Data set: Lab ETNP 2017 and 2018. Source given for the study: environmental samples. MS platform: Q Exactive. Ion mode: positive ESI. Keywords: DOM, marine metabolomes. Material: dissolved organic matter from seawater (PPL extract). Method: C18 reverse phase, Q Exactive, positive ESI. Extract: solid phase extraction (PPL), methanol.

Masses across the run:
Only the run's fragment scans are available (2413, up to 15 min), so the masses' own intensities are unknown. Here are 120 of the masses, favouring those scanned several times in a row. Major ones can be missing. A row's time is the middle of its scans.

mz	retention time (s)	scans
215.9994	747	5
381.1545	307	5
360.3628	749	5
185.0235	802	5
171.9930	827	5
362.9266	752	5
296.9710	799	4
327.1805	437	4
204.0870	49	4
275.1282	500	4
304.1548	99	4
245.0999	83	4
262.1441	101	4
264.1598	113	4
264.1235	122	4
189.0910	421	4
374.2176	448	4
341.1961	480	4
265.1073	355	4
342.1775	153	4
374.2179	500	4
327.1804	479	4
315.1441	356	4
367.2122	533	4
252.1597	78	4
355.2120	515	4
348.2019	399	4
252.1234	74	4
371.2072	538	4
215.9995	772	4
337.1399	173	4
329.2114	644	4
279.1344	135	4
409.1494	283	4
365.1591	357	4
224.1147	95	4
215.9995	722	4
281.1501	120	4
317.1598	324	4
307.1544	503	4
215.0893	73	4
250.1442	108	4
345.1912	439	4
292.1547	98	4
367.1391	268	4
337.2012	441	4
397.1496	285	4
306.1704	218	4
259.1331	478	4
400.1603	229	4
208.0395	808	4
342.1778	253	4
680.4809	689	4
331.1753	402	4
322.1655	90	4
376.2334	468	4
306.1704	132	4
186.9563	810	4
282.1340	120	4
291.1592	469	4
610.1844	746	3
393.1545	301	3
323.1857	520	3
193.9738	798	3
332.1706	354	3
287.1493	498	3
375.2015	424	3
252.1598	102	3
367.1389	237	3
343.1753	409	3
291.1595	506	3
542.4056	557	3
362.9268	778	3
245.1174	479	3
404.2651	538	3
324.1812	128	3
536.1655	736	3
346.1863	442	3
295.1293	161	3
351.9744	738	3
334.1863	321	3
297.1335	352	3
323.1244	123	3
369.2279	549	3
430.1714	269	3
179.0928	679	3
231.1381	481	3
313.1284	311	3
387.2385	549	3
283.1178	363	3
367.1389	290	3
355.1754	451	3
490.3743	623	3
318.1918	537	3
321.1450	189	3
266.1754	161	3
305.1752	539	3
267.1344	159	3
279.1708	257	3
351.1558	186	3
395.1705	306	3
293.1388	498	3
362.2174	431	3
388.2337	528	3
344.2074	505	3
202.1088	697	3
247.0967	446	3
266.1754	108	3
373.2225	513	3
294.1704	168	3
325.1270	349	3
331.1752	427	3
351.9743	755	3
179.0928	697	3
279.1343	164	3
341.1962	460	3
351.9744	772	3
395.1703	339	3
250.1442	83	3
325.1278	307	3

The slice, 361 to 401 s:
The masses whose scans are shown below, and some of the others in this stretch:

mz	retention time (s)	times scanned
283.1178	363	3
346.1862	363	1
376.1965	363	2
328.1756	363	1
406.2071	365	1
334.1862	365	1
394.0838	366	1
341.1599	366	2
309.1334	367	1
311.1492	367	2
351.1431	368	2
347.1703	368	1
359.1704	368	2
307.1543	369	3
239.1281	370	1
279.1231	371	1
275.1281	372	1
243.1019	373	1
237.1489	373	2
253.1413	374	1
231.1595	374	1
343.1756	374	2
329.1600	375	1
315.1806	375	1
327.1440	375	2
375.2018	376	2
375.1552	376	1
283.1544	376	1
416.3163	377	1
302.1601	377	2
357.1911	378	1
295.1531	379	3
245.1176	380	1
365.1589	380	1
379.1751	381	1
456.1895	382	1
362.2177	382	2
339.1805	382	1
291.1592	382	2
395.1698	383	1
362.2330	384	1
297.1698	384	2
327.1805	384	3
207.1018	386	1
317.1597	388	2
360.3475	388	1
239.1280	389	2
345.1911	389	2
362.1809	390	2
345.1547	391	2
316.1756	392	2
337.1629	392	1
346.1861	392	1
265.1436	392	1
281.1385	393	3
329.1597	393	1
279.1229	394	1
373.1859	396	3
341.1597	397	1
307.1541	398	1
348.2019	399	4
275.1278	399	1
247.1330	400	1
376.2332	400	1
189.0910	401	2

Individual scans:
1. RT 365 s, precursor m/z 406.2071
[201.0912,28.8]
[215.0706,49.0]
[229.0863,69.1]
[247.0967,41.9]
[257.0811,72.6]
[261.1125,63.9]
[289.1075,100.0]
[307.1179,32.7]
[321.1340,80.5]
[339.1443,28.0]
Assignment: Likely formula C18H28O9 ([M+NH4]+, ion C18H32NO9+).

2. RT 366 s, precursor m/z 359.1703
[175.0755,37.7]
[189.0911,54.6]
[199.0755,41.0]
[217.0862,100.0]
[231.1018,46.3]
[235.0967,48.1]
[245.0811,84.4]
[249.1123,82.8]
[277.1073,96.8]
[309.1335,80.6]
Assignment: Likely formula C17H26O8 ([M+H]+, ion C17H27O8+).

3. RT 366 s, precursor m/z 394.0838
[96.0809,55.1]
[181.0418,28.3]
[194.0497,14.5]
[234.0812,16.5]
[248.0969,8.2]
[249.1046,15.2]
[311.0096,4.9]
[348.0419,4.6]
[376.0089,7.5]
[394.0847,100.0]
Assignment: Fragments with one fitting formula: 96.0809 C6H10N+. No formula scored well. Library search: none.

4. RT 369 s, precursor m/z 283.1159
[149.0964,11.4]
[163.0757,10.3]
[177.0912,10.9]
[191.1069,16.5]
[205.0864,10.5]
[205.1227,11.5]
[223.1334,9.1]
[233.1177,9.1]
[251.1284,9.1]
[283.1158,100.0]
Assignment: Tentative composition C12H20NaO6+. This ion alone may not settle the call.

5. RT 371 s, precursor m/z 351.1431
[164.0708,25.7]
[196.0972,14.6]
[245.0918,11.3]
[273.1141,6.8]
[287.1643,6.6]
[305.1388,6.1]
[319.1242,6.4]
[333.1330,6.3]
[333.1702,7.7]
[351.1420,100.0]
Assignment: Losses from the precursor: H2O to 333.1330, CH2O2 to 305.1388. No formula scored well. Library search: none.

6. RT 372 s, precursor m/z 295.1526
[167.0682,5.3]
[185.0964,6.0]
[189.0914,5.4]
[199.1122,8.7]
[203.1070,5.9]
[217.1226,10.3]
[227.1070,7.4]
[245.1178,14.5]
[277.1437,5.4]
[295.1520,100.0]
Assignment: No formula scored well. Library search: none.

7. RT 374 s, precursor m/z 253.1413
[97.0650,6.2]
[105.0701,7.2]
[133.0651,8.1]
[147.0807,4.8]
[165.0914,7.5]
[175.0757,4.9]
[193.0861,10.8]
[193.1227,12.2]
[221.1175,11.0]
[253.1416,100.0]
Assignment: Tentative composition C12H22NaO4+.
Candidates for C12H22O4 [M+Na]+, with the chance of each: Diethyl suberate, CCOC(=O)CCCCCCC(=O)OCC 0.38; not listed 0.62

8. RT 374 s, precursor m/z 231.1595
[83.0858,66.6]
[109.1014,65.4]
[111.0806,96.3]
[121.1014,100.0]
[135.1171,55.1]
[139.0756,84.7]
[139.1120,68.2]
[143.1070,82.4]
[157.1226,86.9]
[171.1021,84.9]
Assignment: Likely formula C12H22O4 ([M+H]+, ion C12H23O4+).

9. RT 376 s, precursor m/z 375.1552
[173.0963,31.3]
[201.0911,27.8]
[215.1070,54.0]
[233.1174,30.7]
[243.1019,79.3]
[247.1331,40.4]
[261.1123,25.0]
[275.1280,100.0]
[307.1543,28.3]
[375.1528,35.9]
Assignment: Tentative composition C19H23N2O6+.

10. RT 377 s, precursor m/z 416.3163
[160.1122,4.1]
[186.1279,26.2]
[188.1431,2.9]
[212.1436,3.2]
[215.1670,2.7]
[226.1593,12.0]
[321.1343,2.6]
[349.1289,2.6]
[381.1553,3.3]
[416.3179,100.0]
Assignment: Likely formula C26H41NO3 ([M+H]+, ion C26H42NO3+).

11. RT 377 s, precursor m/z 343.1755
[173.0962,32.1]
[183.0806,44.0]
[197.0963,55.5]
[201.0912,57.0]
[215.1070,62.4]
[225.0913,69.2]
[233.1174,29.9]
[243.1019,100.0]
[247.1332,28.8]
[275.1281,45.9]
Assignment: Likely formula C17H26O7 ([M+H]+, ion C17H27O7+).

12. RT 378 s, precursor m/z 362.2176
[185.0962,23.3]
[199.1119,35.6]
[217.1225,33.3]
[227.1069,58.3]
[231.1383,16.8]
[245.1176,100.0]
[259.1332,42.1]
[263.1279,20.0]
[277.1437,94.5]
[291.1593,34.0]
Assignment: Likely formula C17H28O7 ([M+NH4]+, ion C17H32NO7+).

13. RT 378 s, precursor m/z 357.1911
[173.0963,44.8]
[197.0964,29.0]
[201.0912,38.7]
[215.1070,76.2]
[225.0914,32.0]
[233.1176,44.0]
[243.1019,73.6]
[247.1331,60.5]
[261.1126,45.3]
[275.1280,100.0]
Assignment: Likely formula C18H28O7 ([M+H]+, ion C18H29O7+).

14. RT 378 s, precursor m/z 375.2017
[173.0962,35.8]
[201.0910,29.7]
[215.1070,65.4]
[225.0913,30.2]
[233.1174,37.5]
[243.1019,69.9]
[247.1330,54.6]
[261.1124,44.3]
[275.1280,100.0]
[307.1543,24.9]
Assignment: Likely formula C18H30O8 ([M+H]+, ion C18H31O8+).

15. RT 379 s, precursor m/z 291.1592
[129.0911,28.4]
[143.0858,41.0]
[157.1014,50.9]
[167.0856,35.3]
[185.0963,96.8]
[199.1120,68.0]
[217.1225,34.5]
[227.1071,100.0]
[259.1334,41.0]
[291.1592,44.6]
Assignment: Ion formula C17H23O4+; adduct and structure open.

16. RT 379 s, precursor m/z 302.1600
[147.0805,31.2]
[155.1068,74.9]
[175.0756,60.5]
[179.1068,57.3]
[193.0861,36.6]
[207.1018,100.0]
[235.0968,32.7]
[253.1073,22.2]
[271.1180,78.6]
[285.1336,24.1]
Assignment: Likely formula C14H20O6 ([M+NH4]+, ion C14H24NO6+).

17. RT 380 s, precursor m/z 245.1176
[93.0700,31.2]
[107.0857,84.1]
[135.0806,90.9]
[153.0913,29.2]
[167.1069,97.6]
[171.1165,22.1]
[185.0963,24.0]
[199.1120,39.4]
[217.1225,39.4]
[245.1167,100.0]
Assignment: Losses from the precursor: CO to 217.1225, CH2O2 to 199.1120, C2H4O2 to 185.0963, C2H2O3 to 171.1165. Ion formula C15H17O3+; adduct and structure open.

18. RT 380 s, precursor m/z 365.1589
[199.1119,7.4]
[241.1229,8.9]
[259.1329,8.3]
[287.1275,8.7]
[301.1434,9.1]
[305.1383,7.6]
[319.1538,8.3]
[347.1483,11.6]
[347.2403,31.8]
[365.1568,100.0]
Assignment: Losses from the precursor: H2O to 347.1483, CH2O2 to 319.1538, C2H4O2 to 305.1383, CH2O2 + H2O to 301.1434. No formula scored well. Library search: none.

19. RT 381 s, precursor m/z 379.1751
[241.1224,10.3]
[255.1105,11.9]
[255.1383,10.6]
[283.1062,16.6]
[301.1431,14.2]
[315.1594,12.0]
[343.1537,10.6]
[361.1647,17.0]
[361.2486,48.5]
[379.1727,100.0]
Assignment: Losses from the precursor: H2O to 361.1647, 2 H2O to 343.1537, CH2O2 + H2O to 315.1594. No formula scored well. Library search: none.

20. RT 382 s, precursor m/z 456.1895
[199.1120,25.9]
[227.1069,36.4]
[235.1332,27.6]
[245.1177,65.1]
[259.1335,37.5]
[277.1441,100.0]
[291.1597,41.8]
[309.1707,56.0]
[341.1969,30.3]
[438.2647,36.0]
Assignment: Candidate ion formulas, none certain: C20H31N3O7P+, score 0.33. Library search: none.

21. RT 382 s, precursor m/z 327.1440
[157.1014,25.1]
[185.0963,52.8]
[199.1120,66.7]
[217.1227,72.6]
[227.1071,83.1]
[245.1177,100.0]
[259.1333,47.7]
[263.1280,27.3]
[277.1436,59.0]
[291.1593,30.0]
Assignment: Tentative composition C16H23O7+.

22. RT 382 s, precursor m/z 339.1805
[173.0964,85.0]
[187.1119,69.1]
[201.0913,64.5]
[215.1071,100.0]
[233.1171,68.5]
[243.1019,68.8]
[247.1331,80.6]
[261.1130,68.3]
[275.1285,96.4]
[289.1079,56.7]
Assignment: Likely formula C18H26O6 ([M+H]+, ion C18H27O6+).

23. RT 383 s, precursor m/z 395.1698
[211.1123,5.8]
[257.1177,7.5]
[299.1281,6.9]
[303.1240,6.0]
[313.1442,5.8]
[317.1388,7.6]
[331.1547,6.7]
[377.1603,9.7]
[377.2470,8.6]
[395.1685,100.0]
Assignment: Likely formula C20H26O8 ([M+H]+, ion C20H27O8+).

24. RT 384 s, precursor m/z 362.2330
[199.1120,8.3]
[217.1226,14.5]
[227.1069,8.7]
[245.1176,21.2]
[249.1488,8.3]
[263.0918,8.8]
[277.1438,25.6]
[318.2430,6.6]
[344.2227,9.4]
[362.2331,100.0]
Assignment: Likely formula C21H31NO4 ([M+H]+, ion C21H32NO4+).

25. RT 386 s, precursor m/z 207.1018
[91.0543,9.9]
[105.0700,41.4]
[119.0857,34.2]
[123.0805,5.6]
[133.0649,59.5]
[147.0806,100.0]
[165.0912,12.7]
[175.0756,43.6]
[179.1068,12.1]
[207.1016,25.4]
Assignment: Ion formula C12H15O3+; adduct and structure open.

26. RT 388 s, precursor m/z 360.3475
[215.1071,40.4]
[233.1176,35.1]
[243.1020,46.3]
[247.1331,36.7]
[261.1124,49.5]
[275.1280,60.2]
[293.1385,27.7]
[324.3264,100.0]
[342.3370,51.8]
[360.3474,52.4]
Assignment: Losses from the precursor: H2O to 342.3370, 2 H2O to 324.3264. Likely formula C21H45NO3 ([M+H]+, ion C21H46NO3+). Much of the strong signal is not assigned to this ion.

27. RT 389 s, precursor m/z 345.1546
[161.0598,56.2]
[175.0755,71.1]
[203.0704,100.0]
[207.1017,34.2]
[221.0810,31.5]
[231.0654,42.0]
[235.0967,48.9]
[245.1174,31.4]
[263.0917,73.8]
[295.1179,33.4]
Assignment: Likely formula C16H24O8 ([M+H]+, ion C16H25O8+). Likely class: Carboxylic acids and derivatives.

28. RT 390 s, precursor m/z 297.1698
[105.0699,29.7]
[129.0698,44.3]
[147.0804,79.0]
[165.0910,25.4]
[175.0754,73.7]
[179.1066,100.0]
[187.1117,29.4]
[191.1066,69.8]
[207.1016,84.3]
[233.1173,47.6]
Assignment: Tentative composition C16H25O5+.

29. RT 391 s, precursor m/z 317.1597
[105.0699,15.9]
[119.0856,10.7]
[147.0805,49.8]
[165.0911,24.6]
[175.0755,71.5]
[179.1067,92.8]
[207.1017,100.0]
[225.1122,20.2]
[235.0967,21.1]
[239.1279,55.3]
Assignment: Likely formula C15H24O7 ([M+H]+, ion C15H25O7+).

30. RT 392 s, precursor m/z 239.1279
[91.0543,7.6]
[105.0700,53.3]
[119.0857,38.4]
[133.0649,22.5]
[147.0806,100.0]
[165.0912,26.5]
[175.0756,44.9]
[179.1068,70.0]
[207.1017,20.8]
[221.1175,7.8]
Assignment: Ion formula C13H19O4+; adduct and structure open.

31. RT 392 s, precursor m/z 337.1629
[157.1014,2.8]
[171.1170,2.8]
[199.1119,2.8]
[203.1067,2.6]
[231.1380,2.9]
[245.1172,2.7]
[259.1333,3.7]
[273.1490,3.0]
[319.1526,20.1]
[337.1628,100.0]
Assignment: Losses from the precursor: H2O to 319.1526. Fragments with one fitting formula: 171.1170 C13H15+, 157.1014 C12H13+. Candidate ion formulas, none certain: C16H26NaO6+, score 0.29. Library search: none.

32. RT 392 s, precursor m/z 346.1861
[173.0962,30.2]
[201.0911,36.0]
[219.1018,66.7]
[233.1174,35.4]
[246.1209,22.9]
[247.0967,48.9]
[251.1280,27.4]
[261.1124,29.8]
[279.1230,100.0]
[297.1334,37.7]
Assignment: Likely formula C16H24O7 ([M+NH4]+, ion C16H28NO7+).

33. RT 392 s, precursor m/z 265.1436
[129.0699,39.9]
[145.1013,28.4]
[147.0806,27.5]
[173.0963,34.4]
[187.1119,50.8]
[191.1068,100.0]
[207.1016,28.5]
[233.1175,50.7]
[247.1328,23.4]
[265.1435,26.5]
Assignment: Ion formula C15H21O4+; adduct and structure open.

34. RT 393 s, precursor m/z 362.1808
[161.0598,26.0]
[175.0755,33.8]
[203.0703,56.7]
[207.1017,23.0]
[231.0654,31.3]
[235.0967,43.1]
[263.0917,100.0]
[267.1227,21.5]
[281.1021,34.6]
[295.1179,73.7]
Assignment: Elutes with scan 27, and together they fit one molecule, C16H24O8, as [M+H]+ there and [M+NH4]+ here. Tentatively COC(=O)CC1C2C(OC)OCC2(C)C(C)(C(=O)OC)C1C(=O)O or a related isomer (C16H24O8, [M+NH4]+). Likely class: Carboxylic acids and derivatives.
Candidates for C16H24O8 [M+NH4]+, with the chance of each: COC(=O)CC1C2C(OC)OCC2(C)C(C)(C(=O)OC)C1C(=O)O 0.10; not listed 0.90

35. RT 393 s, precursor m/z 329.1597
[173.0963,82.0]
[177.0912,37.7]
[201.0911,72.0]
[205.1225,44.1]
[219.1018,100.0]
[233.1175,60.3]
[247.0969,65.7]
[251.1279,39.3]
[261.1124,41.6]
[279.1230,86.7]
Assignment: Elutes with scan 32, and the two masses fit one molecule, C16H24O7, as [M+NH4]+ there and [M+H]+ here. That would make the ion C16H25O7+.

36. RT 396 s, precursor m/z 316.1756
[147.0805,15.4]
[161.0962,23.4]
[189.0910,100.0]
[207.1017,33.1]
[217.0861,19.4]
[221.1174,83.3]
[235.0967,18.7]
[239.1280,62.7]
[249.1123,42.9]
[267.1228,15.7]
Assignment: Ion formula C15H26NO6+; adduct and structure open.

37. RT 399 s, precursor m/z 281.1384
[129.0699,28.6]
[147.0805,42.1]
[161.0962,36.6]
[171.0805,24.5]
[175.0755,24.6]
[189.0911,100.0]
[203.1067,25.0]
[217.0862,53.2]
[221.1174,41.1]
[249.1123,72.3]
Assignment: Ion formula C15H21O5+; adduct and structure open.

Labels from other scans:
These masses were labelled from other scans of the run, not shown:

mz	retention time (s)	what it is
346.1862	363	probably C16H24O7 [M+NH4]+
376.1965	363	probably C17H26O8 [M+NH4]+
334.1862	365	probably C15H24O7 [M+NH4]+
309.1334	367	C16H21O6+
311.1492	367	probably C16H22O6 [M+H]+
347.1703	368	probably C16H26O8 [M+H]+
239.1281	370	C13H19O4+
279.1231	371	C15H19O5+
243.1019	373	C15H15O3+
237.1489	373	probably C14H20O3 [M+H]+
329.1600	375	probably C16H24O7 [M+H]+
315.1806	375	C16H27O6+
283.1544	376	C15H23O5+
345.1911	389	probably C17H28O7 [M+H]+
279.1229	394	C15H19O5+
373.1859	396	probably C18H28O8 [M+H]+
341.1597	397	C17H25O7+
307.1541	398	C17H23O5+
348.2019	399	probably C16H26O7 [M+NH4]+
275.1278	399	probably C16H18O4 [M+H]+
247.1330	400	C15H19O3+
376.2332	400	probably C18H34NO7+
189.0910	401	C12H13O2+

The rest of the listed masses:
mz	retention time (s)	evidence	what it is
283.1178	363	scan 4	tentatively C12H20NaO6+
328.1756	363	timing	probably [M+NH4]+ of the molecule that gives 311.1492 (C16H22O6)
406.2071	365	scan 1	probably C18H28O9 [M+NH4]+
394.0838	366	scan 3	unlabelled
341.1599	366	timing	probably [M+H-H2O]+ of the molecule that gives 376.1965 (C17H26O8)
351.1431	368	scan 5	unlabelled
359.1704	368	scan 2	probably C17H26O8 [M+H]+
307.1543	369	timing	probably [M+H-2H2O]+ of the molecule that gives 343.1756 (C17H26O7)
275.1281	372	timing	probably [M+H-2H2O]+ of the molecule that gives 311.1492 (C16H22O6)
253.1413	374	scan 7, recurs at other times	tentatively C12H22NaO4+ (perhaps background, or a peak's tail)
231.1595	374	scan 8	probably C12H22O4 [M+H]+
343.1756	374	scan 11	probably C17H26O7 [M+H]+
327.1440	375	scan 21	tentatively C16H23O7+
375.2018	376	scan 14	probably C18H30O8 [M+H]+
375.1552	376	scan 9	tentatively C19H23N2O6+
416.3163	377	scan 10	probably C26H41NO3 [M+H]+
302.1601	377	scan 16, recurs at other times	probably C14H20O6 [M+NH4]+ (perhaps background, or a peak's tail)
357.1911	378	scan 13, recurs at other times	probably C18H28O7 [M+H]+ (perhaps background, or a peak's tail)
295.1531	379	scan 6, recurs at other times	unlabelled (perhaps background, or a peak's tail)
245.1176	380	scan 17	C15H17O3+
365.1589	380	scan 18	unlabelled
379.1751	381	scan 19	unlabelled
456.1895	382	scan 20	unlabelled
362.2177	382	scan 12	probably C17H28O7 [M+NH4]+
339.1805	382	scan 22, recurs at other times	probably C18H26O6 [M+H]+ (perhaps background, or a peak's tail)
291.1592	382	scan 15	C17H23O4+
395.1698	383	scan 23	probably C20H26O8 [M+H]+
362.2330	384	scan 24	probably C21H31NO4 [M+H]+
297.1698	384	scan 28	tentatively C16H25O5+
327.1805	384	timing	probably [M+H-H2O]+ of the molecule that gives 362.2177 (C17H28O7)
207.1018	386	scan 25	C12H15O3+
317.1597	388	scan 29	probably C15H24O7 [M+H]+
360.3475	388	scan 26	probably C21H45NO3 [M+H]+ (the spectrum may be mixed)
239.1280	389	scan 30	C13H19O4+
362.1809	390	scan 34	tentatively COC(=O)CC1C2C(OC)OCC2(C)C(C)(C(=O)OC)C1C(=O)O or an isomer, C16H24O8 [M+NH4]+
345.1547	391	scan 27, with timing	probably [M+H]+ of the molecule that gives 362.1809 (C16H24O8)
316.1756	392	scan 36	C15H26NO6+
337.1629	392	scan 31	unlabelled
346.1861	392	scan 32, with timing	probably [M+NH4]+ of the molecule that gives 329.1597 (C16H24O7)
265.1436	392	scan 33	C15H21O4+
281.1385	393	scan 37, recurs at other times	C15H21O5+ (perhaps background, or a peak's tail)
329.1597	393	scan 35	probably C16H24O7 [M+H]+

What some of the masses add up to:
- At 363 s, 2 masses probably come from one molecule, C17H26O8: 376.1965 [M+NH4]+ and 341.1599 [M+H-H2O]+.
- At 367 s, 3 masses probably come from one molecule, C16H22O6: 311.1492 [M+H]+, 328.1756 [M+NH4]+ and 275.1281 [M+H-2H2O]+.
- At 374 s, 2 masses probably come from one molecule, C17H26O7: 343.1756 [M+H]+ and 307.1543 [M+H-2H2O]+.
- At 382 s, 2 masses probably come from one molecule, C17H28O7: 362.2177 [M+NH4]+ and 327.1805 [M+H-H2O]+.
- At 390 s, 2 masses probably come from one molecule, tentatively COC(=O)CC1C2C(OC)OCC2(C)C(C)(C(=O)OC)C1C(=O)O or an isomer (C16H24O8): 362.1809 [M+NH4]+ and 345.1547 [M+H]+.
- At 393 s, 2 masses probably come from one molecule, C16H24O7: 329.1597 [M+H]+ and 346.1861 [M+NH4]+.